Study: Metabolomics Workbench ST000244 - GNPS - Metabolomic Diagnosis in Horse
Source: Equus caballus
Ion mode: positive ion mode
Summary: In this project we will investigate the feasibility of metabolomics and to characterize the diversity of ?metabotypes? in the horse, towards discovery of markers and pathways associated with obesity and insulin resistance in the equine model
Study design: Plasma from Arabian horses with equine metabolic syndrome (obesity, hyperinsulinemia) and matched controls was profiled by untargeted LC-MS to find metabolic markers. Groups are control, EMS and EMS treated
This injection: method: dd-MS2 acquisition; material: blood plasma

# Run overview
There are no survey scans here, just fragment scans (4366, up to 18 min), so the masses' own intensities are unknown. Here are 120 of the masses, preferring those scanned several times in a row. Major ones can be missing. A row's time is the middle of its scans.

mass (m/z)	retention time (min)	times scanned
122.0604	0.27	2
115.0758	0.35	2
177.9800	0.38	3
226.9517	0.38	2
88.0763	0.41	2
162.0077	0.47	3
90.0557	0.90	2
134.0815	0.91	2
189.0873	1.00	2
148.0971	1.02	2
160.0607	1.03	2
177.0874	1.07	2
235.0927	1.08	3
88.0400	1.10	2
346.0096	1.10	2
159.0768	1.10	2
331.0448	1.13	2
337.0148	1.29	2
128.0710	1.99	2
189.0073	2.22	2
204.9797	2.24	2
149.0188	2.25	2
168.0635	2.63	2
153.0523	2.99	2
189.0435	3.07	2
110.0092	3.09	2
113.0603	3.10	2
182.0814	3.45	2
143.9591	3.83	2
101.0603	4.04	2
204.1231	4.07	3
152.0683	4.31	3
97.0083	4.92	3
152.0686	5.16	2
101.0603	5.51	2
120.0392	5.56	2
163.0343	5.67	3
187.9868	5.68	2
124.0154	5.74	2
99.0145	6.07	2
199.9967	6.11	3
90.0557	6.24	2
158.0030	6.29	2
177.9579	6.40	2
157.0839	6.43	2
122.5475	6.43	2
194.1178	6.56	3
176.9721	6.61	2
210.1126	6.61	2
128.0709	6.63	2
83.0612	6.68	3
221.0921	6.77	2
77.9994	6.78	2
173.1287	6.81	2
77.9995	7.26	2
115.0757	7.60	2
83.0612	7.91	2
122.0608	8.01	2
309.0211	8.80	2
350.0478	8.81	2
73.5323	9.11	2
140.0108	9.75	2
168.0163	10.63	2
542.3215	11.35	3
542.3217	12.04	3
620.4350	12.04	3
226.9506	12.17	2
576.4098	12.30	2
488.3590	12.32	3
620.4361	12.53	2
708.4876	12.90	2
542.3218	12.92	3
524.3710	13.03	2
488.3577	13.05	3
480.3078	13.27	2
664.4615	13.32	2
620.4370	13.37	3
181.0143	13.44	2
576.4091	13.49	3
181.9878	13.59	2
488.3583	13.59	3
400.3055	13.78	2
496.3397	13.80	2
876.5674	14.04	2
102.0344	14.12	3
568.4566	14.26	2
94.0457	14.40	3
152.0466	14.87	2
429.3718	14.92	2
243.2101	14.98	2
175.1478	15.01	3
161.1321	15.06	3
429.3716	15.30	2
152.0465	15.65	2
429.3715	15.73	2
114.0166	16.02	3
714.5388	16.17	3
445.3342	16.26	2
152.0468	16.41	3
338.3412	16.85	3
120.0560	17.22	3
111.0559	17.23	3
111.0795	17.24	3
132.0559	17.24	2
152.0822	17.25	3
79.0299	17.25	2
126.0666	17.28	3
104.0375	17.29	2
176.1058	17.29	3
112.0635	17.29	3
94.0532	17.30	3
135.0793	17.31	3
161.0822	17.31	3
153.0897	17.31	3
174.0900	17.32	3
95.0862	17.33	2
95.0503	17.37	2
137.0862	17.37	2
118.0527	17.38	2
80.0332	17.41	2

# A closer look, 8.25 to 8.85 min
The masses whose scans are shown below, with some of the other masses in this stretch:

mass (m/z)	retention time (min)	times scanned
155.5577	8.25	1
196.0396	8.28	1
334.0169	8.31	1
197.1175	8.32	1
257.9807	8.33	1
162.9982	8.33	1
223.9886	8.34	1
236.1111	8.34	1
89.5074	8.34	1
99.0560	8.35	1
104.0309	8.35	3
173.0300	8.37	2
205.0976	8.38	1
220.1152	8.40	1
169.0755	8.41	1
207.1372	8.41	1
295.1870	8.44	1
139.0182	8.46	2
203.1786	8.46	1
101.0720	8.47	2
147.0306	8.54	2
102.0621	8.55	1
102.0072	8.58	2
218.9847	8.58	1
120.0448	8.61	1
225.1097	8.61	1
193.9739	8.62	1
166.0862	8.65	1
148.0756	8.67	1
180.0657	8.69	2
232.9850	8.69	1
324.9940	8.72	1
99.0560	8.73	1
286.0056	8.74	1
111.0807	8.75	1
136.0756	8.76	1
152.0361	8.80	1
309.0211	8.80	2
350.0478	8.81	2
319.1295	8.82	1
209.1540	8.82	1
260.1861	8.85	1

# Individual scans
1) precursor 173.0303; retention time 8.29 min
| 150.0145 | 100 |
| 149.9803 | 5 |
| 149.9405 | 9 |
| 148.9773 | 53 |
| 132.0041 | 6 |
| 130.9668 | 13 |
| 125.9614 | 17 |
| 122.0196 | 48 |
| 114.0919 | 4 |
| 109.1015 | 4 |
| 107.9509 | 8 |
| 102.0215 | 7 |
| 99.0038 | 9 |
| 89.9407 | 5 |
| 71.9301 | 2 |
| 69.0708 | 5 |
Reads as inorganic or metal-containing ion. Confidence 0.80.

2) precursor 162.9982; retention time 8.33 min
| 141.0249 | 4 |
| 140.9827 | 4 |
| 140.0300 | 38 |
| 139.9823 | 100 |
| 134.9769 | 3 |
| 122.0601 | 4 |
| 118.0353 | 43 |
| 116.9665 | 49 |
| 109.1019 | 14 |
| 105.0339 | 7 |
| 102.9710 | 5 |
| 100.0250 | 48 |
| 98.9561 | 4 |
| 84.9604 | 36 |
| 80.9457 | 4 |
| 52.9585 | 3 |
Reads as inorganic or metal-containing ion. Confidence 0.80.

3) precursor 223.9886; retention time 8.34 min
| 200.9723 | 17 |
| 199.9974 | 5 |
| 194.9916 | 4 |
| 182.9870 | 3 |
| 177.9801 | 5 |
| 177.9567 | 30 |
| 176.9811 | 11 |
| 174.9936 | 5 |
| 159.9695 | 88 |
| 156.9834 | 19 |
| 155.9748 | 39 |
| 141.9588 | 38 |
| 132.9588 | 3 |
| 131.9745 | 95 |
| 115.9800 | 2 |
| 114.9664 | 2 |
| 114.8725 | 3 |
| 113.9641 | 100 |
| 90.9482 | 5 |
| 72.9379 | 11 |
Reads as inorganic or metal-containing ion. Confidence 0.80.

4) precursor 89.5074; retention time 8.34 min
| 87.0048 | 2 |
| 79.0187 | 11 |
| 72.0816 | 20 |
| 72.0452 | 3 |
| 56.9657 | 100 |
No formula scored well. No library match.

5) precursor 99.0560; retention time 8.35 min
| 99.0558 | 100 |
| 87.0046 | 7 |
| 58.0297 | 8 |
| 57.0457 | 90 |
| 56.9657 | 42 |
C4H7N2O+; most likely C4H6N2O as [M+H]+. No structure assigned. Confidence 0.95.
Peak assignments:
  57.0457 C2H5N2+ (C2H2O lost)
  58.0297 C2H4NO+ (C2H3N lost)
  99.0558 precursor
Candidates for C4H6N2O [M+H]+, with the chance of each:
  3,5-dimethyl-1,2,4-oxadiazole, Cc1noc(C)n1, p=0.12
  not listed, p=0.88

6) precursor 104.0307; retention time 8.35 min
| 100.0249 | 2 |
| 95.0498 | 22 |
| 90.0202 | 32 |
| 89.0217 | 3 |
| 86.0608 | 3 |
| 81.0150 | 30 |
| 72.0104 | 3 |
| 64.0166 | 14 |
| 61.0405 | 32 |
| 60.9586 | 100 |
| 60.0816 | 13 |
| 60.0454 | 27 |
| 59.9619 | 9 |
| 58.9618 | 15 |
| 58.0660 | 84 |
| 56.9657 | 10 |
No formula scored well. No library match.

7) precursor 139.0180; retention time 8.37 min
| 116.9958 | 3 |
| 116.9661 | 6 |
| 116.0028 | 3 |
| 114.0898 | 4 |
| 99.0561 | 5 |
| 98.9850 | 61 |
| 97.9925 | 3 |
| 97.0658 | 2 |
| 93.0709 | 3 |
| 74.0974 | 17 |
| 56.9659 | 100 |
Reads as inorganic or metal-containing ion. Confidence 0.80.

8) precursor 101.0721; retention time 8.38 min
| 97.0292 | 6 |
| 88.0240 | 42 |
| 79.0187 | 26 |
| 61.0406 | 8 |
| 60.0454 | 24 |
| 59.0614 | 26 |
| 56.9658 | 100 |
Losses from the precursor: C2H2O to 59.0614. Low-mass fragments fit 60.0454 C2H6NO+, 59.0614 C2H7N2+. No formula scored well. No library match.

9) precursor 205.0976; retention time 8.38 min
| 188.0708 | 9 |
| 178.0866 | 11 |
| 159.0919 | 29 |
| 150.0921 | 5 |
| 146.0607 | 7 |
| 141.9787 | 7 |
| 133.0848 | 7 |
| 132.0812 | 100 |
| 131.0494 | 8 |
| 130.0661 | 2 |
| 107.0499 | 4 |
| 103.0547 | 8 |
C11H13N2O2+; most likely C11H12N2O2 as [M+H]+. No structure assigned. Confidence 0.97. Likely class: Carboxylic acids and derivatives.
Peak assignments:
  103.0547 C8H7+
  107.0499 C7H7O+ (C4H6N2O lost)
  131.0494 C9H7O+ (C2H6N2O lost)
  132.0812 C9H10N+ (C2H3NO2 lost)
  146.0607 C9H8NO+ (C2H5NO lost)
  150.0921 C9H12NO+ (C2HNO lost)
  159.0919 C10H11N2+ (CH2O2 lost)
  178.0866 C10H12NO2+ (HCN lost)
  188.0708 C11H10NO2+ (NH3 lost)
Candidates for C11H12N2O2 [M+H]+, with the chance of each:
  N#CCNC(Cc1ccccc1)C(=O)O (in silico), p=0.17
  not listed, p=0.83

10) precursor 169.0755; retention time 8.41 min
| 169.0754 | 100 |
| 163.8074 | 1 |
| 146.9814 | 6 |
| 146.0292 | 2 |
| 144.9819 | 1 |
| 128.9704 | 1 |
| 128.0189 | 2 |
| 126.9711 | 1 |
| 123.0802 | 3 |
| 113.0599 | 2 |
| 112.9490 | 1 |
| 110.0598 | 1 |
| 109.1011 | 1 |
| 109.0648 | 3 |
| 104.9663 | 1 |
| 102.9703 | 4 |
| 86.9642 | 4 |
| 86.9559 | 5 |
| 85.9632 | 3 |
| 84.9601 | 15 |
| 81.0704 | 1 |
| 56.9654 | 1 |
No formula scored well. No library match.

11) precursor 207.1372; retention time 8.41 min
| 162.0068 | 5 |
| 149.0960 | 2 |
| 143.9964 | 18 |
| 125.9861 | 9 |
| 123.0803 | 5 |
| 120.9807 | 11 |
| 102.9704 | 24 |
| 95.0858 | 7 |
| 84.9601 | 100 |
Ion formula probably C13H19O2+. The call may need more than this one scan. Much of the strong signal is not assigned to this ion.

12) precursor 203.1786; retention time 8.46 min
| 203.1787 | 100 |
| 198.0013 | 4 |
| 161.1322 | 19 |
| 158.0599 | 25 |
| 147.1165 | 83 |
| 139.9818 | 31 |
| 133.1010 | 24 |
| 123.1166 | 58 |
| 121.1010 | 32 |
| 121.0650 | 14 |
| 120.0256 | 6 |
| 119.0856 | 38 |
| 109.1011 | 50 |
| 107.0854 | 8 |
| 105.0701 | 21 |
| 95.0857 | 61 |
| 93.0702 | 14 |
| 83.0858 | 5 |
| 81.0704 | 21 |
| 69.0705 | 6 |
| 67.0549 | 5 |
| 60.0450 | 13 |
The ion is C15H23+. Confidence 1.00.
Peak assignments:
  67.0549 C5H7+
  69.0705 C5H9+
  81.0704 C6H9+
  83.0858 C6H11+
  93.0702 C7H9+
  95.0857 C7H11+
  105.0701 C8H9+ (C7H14 lost)
  107.0854 C8H11+ (C7H12 lost)
  109.1011 C8H13+ (C7H10 lost)
  119.0856 C9H11+ (C6H12 lost)
  121.1010 C9H13+ (C6H10 lost)
  123.1166 C9H15+ (C6H8 lost)
  133.1010 C10H13+ (C5H10 lost)
  147.1165 C11H15+ (C4H8 lost)
  161.1322 C12H17+ (C3H6 lost)
  203.1787 precursor

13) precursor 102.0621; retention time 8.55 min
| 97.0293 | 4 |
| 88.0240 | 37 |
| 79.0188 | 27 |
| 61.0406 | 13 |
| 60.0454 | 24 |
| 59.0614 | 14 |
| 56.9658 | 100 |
No formula scored well. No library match.

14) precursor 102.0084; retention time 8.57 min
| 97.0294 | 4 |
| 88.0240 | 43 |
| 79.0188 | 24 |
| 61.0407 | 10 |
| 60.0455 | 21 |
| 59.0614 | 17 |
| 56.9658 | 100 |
Low-mass fragments fit 79.0188 C5H3O+. No formula scored well. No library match.

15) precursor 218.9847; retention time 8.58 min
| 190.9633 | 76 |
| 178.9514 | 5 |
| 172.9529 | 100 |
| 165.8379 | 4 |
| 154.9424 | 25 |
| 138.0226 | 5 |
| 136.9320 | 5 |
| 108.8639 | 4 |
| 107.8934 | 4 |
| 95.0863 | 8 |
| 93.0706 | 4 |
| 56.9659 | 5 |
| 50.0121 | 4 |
Reads as inorganic or metal-containing ion. Confidence 0.80.

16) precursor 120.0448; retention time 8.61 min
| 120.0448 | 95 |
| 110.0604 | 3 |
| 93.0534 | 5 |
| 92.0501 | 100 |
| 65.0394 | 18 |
C7H7NO2, seen as [M+H-H2O]+; assigned to 2-Aminobenzoic acid, Nc1ccccc1C(=O)O. Confidence 0.94.
Peak assignments:
  65.0394 C5H5+ (C2HNO lost)
  92.0501 C6H6N+ (CO lost)
  120.0448 precursor
Candidates for C7H7NO2 [M+H-H2O]+, with the chance of each:
  2-Aminobenzoic acid, Nc1ccccc1C(=O)O, p=0.94
  not listed, p=0.06

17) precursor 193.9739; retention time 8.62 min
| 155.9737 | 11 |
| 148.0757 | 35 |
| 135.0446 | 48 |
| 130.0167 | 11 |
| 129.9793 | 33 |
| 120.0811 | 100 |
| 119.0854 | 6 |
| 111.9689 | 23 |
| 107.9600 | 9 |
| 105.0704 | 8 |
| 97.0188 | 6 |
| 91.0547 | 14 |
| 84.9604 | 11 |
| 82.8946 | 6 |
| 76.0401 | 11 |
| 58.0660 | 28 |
No formula scored well. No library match.

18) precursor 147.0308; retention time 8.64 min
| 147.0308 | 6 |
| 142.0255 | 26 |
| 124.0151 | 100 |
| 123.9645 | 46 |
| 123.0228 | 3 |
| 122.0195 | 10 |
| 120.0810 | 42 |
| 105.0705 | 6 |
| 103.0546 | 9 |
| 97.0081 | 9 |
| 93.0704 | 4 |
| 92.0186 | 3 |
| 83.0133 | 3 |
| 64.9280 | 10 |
No formula scored well. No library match.

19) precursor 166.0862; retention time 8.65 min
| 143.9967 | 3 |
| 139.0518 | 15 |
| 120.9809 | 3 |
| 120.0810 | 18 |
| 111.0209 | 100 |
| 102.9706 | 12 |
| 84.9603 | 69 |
C9H12NO2+; most likely C9H11NO2 as [M+H]+. No structure assigned. Much of the strong signal is not assigned to this ion.

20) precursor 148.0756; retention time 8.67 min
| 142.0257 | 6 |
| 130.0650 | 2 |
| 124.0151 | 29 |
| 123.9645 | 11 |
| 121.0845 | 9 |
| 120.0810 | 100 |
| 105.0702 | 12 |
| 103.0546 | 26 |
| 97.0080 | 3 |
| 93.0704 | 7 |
The ion is C9H10NO+. Confidence 1.00.
Peak assignments:
  93.0704 C7H9+ (C2HNO lost)
  103.0546 C8H7+ (CH3NO lost)
  105.0702 C8H9+ (HNCO lost)
  120.0810 C8H10N+ (CO lost)
Candidates for C9H11NO2 [M+H-H2O]+, with the chance of each:
  Phenylalanine, NC(Cc1ccccc1)C(=O)O, p=0.18
  not listed, p=0.82

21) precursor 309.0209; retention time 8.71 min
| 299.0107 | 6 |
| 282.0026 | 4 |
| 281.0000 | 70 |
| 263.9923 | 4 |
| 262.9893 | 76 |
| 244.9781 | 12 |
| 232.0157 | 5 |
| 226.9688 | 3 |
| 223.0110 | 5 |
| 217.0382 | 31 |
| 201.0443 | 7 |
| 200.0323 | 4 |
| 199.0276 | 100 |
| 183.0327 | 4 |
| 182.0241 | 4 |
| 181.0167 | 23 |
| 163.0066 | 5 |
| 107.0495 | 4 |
Reads as calcium adduct ion (CaC11H13N2O4S+). Confidence 0.67.

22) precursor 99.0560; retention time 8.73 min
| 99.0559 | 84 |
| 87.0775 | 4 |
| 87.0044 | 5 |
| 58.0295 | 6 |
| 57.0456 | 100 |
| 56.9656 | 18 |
C4H7N2O+; most likely C4H6N2O as [M+H]+. No structure assigned. Confidence 0.95.
Peak assignments:
  57.0456 C2H5N2+ (C2H2O lost)
  58.0295 C2H4NO+ (C2H3N lost)
  99.0559 precursor
Candidates for C4H6N2O [M+H]+, with the chance of each:
  3,5-dimethyl-1,2,4-oxadiazole, Cc1noc(C)n1, p=0.12
  not listed, p=0.88

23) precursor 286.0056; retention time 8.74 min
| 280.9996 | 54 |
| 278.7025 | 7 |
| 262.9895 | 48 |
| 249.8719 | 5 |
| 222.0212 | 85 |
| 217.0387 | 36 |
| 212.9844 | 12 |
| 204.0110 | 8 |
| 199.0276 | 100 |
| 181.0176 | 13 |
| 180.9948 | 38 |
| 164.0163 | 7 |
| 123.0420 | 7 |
Reads as metal adduct ion. Confidence 0.52.

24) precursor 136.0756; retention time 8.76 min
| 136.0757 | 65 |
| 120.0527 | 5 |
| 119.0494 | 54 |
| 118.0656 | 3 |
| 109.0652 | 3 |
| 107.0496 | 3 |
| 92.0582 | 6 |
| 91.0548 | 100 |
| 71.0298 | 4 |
The ion is C8H10NO+. Confidence 1.00.
Peak assignments:
  91.0548 C7H7+ (CH3NO lost)
  119.0494 C8H7O+ (NH3 lost)
  136.0757 precursor

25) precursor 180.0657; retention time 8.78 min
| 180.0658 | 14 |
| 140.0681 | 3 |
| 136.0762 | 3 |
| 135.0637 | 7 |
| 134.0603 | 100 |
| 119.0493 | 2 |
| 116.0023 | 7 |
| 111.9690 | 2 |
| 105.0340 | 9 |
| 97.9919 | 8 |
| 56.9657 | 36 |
C9H10NO3+; most likely C9H9NO3 as [M+H]+. No structure assigned. Confidence 0.95.
Peak assignments:
  105.0340 C7H5O+ (C2H5NO2 lost)
  134.0603 C8H8NO+ (CH2O2 lost)
  180.0658 precursor

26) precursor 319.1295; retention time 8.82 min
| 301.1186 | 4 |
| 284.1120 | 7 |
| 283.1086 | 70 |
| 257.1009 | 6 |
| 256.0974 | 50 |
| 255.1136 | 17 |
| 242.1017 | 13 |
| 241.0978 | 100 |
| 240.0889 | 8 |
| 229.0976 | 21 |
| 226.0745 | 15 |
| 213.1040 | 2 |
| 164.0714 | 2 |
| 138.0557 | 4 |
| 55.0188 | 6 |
C16H19N2O5+; most likely C16H18N2O5 as [M+H]+. No structure assigned. Confidence 0.99.
Peak assignments:
  55.0188 C3H3O+
  138.0557 C7H8NO2+
  226.0745 C13H10N2O2+•
  229.0976 C13H13N2O2+ (C3H6O3 lost)
  240.0889 C11H14NO5+ (C5H5N lost)
  241.0978 C14H13N2O2+ (C2H6O3 lost)
  255.1136 C15H15N2O2+ (CH2O2 + H2O lost)
  256.0974 C15H14NO3+ (CH5NO2 lost)
  283.1086 C16H15N2O3+ (2 H2O lost)
  301.1186 C16H17N2O4+ (H2O lost)
Candidates for C16H18N2O5 [M+H]+, with the chance of each:
  C=CC1=C(C)C(=O)NC1(O)C=C1NC(=O)C(CCC(=O)O)=C1C, p=0.19
  C=CC1=C(C)C(=O)NC1=CC1(O)NC(=O)C(CCC(=O)O)=C1C, p=0.08
  C=CC1=C(C)C(O)(C=C2NC(=O)C(CCC(=O)O)=C2C)NC1=O, p=0.06
  not listed, p=0.67

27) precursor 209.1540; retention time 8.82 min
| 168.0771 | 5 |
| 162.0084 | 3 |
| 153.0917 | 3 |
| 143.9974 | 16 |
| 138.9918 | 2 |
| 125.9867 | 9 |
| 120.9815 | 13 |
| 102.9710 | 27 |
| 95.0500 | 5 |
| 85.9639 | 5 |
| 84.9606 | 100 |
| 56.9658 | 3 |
Ion formula probably C13H21O2+. The call may need more than this one scan. Much of the strong signal is not assigned to this ion.

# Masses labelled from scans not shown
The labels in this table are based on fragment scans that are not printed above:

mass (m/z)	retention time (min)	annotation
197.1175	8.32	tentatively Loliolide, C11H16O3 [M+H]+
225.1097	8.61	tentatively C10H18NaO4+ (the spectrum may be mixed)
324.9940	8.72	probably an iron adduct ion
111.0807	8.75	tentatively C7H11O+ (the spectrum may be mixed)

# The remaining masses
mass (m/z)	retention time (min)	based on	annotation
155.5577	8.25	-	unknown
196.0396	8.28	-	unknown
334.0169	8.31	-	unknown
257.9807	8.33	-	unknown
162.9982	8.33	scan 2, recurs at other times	probably an inorganic or metal-containing ion (perhaps background, or a peak's tail)
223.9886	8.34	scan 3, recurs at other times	probably an inorganic or metal-containing ion (perhaps background, or a peak's tail)
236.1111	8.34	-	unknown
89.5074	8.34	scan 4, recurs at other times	unknown (perhaps background, or a peak's tail)
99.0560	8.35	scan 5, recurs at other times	probably C4H6N2O [M+H]+ (perhaps background, or a peak's tail)
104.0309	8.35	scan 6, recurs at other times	unknown (perhaps background, or a peak's tail)
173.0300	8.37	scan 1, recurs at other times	probably an inorganic or metal-containing ion (perhaps background, or a peak's tail)
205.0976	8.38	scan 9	probably C11H12N2O2 [M+H]+
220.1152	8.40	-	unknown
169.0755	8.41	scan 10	unknown
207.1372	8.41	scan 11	tentatively C13H19O2+ (the spectrum may be mixed)
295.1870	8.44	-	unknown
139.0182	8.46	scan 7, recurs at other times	probably an inorganic or metal-containing ion (perhaps background, or a peak's tail)
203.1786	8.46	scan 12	C15H23+
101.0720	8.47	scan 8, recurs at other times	unknown (perhaps background, or a peak's tail)
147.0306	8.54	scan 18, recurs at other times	unknown (perhaps background, or a peak's tail)
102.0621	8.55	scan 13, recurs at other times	unknown (perhaps background, or a peak's tail)
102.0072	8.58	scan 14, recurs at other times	unknown (perhaps background, or a peak's tail)
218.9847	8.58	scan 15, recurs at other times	probably an inorganic or metal-containing ion (perhaps background, or a peak's tail)
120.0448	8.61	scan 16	2-Aminobenzoic acid, C7H7NO2 [M+H-H2O]+
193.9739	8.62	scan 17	unknown
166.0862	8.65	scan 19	probably C9H11NO2 [M+H]+ (the spectrum may be mixed)
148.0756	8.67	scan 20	C9H10NO+
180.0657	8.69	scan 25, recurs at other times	probably C9H9NO3 [M+H]+ (perhaps background, or a peak's tail)
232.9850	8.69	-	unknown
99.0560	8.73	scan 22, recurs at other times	probably C4H6N2O [M+H]+ (perhaps background, or a peak's tail)
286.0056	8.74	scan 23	probably a metal adduct ion
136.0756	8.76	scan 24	C8H10NO+
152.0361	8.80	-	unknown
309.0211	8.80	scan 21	probably a calcium adduct ion
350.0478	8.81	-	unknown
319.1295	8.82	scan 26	probably C16H18N2O5 [M+H]+
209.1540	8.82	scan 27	tentatively C13H21O2+ (the spectrum may be mixed)
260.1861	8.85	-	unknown